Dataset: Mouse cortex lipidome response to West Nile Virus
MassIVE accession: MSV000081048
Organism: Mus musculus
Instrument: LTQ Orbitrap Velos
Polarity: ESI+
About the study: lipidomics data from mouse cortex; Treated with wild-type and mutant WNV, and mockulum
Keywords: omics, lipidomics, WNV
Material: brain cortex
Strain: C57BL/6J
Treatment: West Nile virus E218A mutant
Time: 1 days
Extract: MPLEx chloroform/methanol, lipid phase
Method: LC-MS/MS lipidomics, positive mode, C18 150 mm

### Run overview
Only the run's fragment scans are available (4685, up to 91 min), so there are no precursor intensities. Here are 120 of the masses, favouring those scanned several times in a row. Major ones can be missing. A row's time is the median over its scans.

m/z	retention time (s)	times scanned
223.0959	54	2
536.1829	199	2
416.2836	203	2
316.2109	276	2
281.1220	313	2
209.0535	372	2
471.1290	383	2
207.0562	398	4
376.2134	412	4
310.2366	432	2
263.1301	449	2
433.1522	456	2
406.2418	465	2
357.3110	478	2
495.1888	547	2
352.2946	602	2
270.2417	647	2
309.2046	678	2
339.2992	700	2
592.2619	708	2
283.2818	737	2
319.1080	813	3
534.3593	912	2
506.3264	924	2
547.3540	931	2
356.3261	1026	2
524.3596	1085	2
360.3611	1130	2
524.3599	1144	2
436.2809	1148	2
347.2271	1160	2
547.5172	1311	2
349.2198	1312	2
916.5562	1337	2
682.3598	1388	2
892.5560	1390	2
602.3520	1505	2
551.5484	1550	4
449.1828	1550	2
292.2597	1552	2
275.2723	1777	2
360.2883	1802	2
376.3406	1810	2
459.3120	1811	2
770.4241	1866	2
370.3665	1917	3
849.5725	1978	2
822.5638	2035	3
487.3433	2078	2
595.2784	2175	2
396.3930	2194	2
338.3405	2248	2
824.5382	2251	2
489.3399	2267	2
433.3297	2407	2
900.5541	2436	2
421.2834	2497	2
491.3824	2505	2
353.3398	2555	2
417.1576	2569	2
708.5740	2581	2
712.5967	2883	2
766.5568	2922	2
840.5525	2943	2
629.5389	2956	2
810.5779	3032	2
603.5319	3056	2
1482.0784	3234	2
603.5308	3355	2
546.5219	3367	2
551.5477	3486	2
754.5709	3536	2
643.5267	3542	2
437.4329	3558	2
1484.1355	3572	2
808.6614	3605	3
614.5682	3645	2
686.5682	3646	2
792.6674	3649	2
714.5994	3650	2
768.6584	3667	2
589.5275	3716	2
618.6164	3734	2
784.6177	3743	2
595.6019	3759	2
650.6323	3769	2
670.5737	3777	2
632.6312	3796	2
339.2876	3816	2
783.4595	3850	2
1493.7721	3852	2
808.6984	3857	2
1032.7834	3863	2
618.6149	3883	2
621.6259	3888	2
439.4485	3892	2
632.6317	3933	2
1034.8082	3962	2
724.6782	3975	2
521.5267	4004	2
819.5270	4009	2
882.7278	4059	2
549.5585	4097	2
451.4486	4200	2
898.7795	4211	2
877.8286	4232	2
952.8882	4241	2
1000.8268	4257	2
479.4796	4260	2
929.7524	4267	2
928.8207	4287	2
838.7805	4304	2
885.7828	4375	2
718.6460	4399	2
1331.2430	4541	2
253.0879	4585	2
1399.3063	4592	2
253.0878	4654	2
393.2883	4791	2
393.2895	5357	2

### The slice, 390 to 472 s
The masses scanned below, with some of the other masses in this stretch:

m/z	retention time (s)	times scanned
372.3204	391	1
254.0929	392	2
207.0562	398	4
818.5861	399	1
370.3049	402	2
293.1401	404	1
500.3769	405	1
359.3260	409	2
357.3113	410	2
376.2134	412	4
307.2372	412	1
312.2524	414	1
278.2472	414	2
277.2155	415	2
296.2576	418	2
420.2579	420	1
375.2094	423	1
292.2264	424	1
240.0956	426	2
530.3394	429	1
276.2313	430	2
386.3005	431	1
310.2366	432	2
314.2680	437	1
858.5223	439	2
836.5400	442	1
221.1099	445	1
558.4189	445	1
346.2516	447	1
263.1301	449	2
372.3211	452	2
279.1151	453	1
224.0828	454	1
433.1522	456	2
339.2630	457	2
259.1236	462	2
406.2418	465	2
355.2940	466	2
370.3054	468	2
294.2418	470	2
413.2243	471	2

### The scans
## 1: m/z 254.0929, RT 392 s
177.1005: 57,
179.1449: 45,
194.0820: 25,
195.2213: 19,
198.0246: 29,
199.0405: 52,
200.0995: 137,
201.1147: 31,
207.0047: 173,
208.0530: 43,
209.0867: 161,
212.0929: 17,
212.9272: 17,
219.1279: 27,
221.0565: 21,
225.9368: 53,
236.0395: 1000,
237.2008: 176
Ion formula C13H17ClNO2+; adduct and structure open. A better scan would help confirm this. Some main peaks are unassigned, so the spectrum may be mixed.

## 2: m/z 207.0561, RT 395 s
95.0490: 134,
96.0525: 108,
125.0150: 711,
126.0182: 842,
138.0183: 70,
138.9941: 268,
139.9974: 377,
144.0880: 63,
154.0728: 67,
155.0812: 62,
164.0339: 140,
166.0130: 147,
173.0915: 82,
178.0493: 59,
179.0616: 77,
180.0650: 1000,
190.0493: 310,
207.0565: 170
Reads as calcium adduct ion (CaC6H16N2OCl+).

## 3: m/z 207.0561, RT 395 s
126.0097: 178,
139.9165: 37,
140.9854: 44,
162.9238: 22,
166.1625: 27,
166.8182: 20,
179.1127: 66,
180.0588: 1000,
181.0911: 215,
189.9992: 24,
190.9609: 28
Ion formula C12H12ClO+; adduct and structure open. A better scan would help confirm this. Some main peaks are unassigned, so the spectrum may be mixed.

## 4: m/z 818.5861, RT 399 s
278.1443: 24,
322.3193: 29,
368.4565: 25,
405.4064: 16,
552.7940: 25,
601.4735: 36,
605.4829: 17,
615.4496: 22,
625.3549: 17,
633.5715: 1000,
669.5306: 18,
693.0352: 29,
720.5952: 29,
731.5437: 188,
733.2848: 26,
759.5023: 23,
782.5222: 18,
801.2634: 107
Ion formula probably C44H85NO10P+.

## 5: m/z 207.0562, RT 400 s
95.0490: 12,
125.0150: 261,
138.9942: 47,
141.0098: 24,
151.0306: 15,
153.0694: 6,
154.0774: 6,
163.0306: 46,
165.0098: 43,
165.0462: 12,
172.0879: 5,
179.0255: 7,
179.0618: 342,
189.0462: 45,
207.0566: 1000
Ion formula C12H12ClO+; adduct and structure open.
Peaks:
  207.0566 C12H12ClO+ precursor
  189.0462 C12H10Cl+
  179.0618 C11H12Cl+
  165.0098 C9H6ClO+
  163.0306 C10H8Cl+
  151.0306 C9H8Cl+
  141.0098 C7H6ClO+
  138.9942 C7H4ClO+
  125.0150 C7H6Cl+
Chance of each structure:
  2-(2-chlorophenyl)-2-hydroxycyclohexan-1-one, O=C1CCCCC1(O)c1ccccc1Cl as [M+H-H2O]+, p=0.22
  2-(4-chlorophenyl)cyclohex-2-en-1-one, O=C1CCCC=C1c1ccc(Cl)cc1 as [M+H]+, p=0.04
  2-[(2-chlorophenyl)methylidene]cyclopentan-1-one, O=C1CCCC1=Cc1ccccc1Cl as [M+H]+, p=0.04
  something else, p=0.70

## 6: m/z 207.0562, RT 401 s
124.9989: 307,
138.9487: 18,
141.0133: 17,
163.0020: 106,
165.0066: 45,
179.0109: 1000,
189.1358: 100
Ion formula C12H12ClO+; adduct and structure open. A better scan would help confirm this. Some main peaks are unassigned, so the spectrum may be mixed.

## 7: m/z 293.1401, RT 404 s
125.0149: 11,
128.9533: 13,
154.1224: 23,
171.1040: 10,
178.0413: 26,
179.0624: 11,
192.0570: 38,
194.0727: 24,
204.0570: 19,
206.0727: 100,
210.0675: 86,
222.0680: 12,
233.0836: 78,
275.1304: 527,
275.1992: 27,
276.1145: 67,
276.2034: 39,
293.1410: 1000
Ion C16H22ClN2O+, likely [M+H]+ of C16H21ClN2O; structure open.
Peaks:
  293.1410 C16H22ClN2O+ precursor
  276.1145 C16H19ClNO+
  275.1304 C16H20ClN2+
  233.0836 C13H14ClN2+
  210.0675 C11H13ClNO+
  206.0727 C12H13ClN+
  194.0727 C11H13ClN+
  192.0570 C11H11ClN+
  178.0413 C10H9ClN+
  154.1224 C9H16NO+

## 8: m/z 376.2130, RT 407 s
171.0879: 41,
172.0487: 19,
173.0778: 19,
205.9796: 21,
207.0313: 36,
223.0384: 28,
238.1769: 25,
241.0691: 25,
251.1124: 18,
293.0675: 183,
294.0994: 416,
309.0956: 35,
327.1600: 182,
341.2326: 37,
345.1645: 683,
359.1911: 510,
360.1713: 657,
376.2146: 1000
Ion formula probably C21H31ClN3O+. A better scan would help confirm this. Some main peaks are unassigned, so the spectrum may be mixed.

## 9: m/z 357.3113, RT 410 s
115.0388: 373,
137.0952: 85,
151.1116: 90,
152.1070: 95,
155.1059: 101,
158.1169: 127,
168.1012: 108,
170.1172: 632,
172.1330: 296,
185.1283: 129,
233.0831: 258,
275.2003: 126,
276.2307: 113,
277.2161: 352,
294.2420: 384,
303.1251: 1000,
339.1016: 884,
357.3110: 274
Ion formula probably C20H41N2O3+.

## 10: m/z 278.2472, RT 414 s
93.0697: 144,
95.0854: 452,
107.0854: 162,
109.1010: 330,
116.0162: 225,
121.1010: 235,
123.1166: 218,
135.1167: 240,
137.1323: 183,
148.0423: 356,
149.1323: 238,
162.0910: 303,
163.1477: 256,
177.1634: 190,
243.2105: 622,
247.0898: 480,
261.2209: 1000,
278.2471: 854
Ion formula C18H32NO+; adduct and structure open.
Peaks:
  278.2471 C18H32NO+ precursor
  261.2209 C18H29O+
  243.2105 C18H27+
  177.1634 C13H21+
  163.1477 C12H19+
  149.1323 C11H17+
  137.1323 C10H17+
  135.1167 C10H15+
  123.1166 C9H15+
  121.1010 C9H13+
  109.1010 C8H13+
  107.0854 C8H11+
  95.0854 C7H11+
  93.0697 C7H9+

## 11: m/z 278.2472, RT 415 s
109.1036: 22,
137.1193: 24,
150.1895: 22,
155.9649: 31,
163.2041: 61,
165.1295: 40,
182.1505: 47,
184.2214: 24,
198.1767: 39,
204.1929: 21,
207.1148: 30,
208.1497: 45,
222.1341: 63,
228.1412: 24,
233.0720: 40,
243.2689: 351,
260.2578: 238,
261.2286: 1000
Ion formula C18H32NO+; adduct and structure open. A better scan would help confirm this. Some main peaks are unassigned, so the spectrum may be mixed.

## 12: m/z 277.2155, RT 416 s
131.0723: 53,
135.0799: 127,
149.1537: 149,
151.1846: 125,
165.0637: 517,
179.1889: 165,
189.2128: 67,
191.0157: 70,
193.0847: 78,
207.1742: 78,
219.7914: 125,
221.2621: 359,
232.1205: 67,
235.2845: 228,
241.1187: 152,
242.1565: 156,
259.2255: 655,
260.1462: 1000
Ion formula C18H29O2+; adduct and structure open. A better scan would help confirm this. Some main peaks are unassigned, so the spectrum may be mixed.

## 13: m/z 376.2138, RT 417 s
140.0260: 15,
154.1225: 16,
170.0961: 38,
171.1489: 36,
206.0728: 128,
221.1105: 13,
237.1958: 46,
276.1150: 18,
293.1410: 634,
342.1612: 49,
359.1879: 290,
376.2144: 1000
Ion C21H31ClN3O+, likely [M+H]+ of C21H30ClN3O; structure open.
Peaks:
  376.2144 C21H31ClN3O+ precursor
  359.1879 C21H28ClN2O+
  293.1410 C16H22ClN2O+
  237.1958 C14H25N2O+
  206.0728 C12H13ClN+
  171.1489 C9H19N2O+
  170.0961 C12H12N+

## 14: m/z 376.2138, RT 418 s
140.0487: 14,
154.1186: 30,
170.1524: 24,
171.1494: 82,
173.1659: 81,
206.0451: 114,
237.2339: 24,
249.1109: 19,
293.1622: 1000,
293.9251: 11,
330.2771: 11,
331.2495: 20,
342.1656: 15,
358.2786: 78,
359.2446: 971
Ion formula probably C21H31ClN3O+. A better scan would help confirm this. Some main peaks are unassigned, so the spectrum may be mixed.

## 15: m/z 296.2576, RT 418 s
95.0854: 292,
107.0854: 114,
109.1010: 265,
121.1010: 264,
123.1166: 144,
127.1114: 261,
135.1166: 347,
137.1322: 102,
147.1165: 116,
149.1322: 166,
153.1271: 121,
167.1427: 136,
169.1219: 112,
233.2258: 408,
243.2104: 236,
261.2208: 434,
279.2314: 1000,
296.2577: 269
Ion formula C18H34NO2+; adduct and structure open.
Peaks:
  296.2577 C18H34NO2+ precursor
  279.2314 C18H31O2+
  261.2208 C18H29O+
  243.2104 C18H27+
  233.2258 C17H29+
  169.1219 C10H17O2+
  167.1427 C11H19O+
  153.1271 C10H17O+
  149.1322 C11H17+
  147.1165 C11H15+
  137.1322 C10H17+
  135.1166 C10H15+
  127.1114 C8H15O+
  123.1166 C9H15+
  121.1010 C9H13+
  109.1010 C8H13+
  107.0854 C8H11+
  95.0854 C7H11+

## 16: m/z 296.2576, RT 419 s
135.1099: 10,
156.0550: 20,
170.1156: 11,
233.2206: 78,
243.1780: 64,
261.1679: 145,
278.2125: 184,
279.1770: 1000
Ion formula C18H34NO2+; adduct and structure open. A better scan would help confirm this. Some main peaks are unassigned, so the spectrum may be mixed.

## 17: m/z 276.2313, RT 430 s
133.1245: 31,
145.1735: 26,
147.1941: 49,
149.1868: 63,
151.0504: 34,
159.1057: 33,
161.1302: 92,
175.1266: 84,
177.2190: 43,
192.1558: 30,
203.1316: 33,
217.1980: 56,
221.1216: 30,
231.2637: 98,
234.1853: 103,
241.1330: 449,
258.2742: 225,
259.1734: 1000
Ion formula C18H30NO+; adduct and structure open. A better scan would help confirm this. Some main peaks are unassigned, so the spectrum may be mixed.

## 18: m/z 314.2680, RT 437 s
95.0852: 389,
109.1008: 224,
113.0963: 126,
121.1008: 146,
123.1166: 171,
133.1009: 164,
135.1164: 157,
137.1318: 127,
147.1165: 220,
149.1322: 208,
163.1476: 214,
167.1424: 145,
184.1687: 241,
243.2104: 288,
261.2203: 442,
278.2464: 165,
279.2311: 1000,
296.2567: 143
Ion formula C18H36NO3+; adduct and structure open.
Peaks:
  296.2567 C18H34NO2+
  279.2311 C18H31O2+
  278.2464 C18H32NO+
  261.2203 C18H29O+
  243.2104 C18H27+
  184.1687 C11H22NO+
  167.1424 C11H19O+
  163.1476 C12H19+
  149.1322 C11H17+
  147.1165 C11H15+
  137.1318 C10H17+
  135.1164 C10H15+
  133.1009 C10H13+
  123.1166 C9H15+
  121.1008 C9H13+
  113.0963 C7H13O+
  109.1008 C8H13+
  95.0852 C7H11+

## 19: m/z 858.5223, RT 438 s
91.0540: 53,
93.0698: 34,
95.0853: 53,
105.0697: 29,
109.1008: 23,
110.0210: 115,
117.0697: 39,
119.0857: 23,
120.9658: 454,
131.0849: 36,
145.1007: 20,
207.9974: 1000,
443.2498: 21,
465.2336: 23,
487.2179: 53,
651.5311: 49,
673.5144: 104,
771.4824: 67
Likely the lipid PS 40:6 (C46H78NO10P, [M+Na]+). This ion alone may not settle the call.
Peaks:
  207.9974 C3H8NNaO6P+
  110.0210 C3H5NNaO2+
  95.0853 C7H11+
  91.0540 C7H7+

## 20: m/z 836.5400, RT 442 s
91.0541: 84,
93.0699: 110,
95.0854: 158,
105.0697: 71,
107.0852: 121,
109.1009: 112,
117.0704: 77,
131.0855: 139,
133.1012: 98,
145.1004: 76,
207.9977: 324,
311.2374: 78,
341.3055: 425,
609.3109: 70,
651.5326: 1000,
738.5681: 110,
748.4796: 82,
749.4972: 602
PS 40:6, C46H78NO10P, [M+H]+; phosphatidylserine by its class-specific fragments.
Peaks:
  738.5681 C46H76NO6+
  341.3055 C21H41O3+
  311.2374 C22H31O+
  145.1004 C11H13+
  133.1012 C10H13+
  131.0855 C10H11+
  117.0704 C9H9+
  109.1009 C8H13+
  107.0852 C8H11+
  105.0697 C8H9+
  95.0854 C7H11+
  93.0699 C7H9+
  91.0541 C7H7+

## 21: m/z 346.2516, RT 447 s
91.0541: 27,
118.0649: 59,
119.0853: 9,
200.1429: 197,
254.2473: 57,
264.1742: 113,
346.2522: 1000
Tentative formulas, best first: C25H32N+ 0.83. Under C25H32N+: fragments: 264.1742 C19H22N+, 200.1429 C14H18N+, 119.0853 C9H11+, 118.0649 C8H8N+, 91.0541 C7H7+.

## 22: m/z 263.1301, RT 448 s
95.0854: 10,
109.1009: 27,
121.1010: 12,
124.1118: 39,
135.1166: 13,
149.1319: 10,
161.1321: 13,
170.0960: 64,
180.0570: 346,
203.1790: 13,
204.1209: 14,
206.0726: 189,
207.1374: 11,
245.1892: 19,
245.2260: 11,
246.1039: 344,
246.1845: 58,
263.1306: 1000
Ion formula probably C15H20ClN2+.
Peaks:
  263.1306 C15H20ClN2+ precursor
  246.1039 C15H17ClN+
  206.0726 C12H13ClN+
  180.0570 C10H11ClN+
  170.0960 C12H12N+
  124.1118 C8H14N+
  109.1009 C8H13+

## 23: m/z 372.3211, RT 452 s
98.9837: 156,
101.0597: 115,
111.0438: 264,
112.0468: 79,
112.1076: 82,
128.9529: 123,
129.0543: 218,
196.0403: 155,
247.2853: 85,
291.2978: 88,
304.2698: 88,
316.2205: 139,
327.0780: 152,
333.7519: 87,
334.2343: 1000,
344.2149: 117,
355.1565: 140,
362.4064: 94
By mass alone: 129.0543 C6H9O3+, 111.0438 C6H7O2+, 101.0597 C5H9O2+.

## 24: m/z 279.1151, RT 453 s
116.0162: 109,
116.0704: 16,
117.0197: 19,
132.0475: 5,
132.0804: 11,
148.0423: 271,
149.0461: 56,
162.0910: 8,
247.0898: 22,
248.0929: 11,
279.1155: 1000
Level 4: C14H18N2O2S | [M+H]+.
Peaks:
  279.1155 C14H19N2O2S+ precursor
  247.0898 C13H15N2OS+
  148.0423 C5H10NO2S+
  116.0704 C5H10NO2+
  116.0162 C4H6NOS+

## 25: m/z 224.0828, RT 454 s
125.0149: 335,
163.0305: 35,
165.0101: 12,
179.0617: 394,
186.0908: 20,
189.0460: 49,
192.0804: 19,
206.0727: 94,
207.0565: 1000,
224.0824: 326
Level 3: C12H14ClNO | [M+H]+ | Norketamine or isomer | NC1(c2ccccc2Cl)CCCCC1=O. Class: Benzene and substituted derivatives.
Peaks:
  224.0824 C12H15ClNO+ precursor
  207.0565 C12H12ClO+
  206.0727 C12H13ClN+
  189.0460 C12H10Cl+
  179.0617 C11H12Cl+
  165.0101 C9H6ClO+
  163.0305 C10H8Cl+
  125.0149 C7H6Cl+

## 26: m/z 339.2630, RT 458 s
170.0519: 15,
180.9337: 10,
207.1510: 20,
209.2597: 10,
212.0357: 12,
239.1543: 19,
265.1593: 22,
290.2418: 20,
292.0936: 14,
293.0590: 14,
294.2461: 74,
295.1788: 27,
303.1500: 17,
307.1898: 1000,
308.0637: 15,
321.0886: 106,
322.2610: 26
Ion formula C19H35N2O3+; adduct and structure open. A better scan would help confirm this. Some main peaks are unassigned, so the spectrum may be mixed.

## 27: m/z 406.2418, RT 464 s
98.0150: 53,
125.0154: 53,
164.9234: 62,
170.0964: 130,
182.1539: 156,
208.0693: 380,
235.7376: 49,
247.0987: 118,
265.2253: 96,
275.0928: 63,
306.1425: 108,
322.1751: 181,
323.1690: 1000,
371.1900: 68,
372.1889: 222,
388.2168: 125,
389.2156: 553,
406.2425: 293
Losses from the precursor: NH3 to 389.2156. By mass alone: 170.0964 C12H12N+.

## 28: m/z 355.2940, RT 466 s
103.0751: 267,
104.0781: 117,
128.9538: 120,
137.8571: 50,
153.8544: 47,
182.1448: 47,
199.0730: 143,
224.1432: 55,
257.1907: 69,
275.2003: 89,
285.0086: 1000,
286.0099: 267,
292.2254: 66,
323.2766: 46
Likely siloxane background ion.

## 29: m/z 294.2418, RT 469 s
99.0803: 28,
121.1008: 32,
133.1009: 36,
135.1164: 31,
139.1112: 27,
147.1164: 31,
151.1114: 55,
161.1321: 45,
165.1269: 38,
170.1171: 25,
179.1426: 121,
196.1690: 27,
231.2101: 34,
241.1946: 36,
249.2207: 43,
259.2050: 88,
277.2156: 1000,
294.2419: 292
Ion formula C18H32NO2+; adduct and structure open.
Peaks:
  294.2419 C18H32NO2+ precursor
  277.2156 C18H29O2+
  259.2050 C18H27O+
  249.2207 C17H29O+
  179.1426 C12H19O+
  161.1321 C12H17+
  151.1114 C10H15O+

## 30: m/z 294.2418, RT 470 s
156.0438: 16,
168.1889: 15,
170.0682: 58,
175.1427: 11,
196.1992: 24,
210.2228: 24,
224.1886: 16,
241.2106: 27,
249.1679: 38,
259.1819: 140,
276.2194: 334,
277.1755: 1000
Ion formula C18H32NO2+; adduct and structure open. A better scan would help confirm this. Some main peaks are unassigned, so the spectrum may be mixed.

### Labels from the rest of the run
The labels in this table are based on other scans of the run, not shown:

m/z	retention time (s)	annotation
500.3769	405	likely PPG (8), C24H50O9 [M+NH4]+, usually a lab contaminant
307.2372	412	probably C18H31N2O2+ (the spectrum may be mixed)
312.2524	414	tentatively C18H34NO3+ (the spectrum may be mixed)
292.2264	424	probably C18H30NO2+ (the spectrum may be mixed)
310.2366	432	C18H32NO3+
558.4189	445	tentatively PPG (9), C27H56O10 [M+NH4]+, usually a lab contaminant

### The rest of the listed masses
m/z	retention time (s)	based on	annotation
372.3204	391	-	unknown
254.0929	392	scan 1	probably C13H17ClNO2+ (the spectrum may be mixed)
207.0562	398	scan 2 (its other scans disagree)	probably a calcium adduct ion
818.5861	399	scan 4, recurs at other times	tentatively C44H85NO10P+ (perhaps background, or a peak's tail)
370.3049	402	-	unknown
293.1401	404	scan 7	probably C16H21ClN2O [M+H]+
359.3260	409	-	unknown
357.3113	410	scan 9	tentatively C20H41N2O3+
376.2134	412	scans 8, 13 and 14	probably C21H30ClN3O [M+H]+
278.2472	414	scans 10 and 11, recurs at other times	C18H32NO+ (perhaps background, or a peak's tail)
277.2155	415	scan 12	probably C18H29O2+ (the spectrum may be mixed)
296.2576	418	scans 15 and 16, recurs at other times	C18H34NO2+ (perhaps background, or a peak's tail)
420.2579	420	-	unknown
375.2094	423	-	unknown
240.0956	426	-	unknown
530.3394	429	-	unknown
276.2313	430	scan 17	probably C18H30NO+ (the spectrum may be mixed)
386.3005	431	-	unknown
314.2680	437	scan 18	C18H36NO3+
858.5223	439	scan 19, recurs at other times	likely PS 40:6, C46H78NO10P [M+Na]+ (perhaps background, or a peak's tail)
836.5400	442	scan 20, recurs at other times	PS 40:6, C46H78NO10P [M+H]+ (perhaps background, or a peak's tail)
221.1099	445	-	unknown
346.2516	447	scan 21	unknown
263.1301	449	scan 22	tentatively C15H20ClN2+
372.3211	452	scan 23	unknown
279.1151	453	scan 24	probably C14H18N2O2S [M+H]+
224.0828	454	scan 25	tentatively Norketamine or an isomer, C12H14ClNO [M+H]+
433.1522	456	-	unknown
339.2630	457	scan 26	probably C19H35N2O3+ (the spectrum may be mixed)
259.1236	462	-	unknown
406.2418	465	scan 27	unknown
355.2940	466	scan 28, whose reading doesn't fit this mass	unknown
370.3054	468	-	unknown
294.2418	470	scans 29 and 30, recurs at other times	C18H32NO2+ (perhaps background, or a peak's tail)
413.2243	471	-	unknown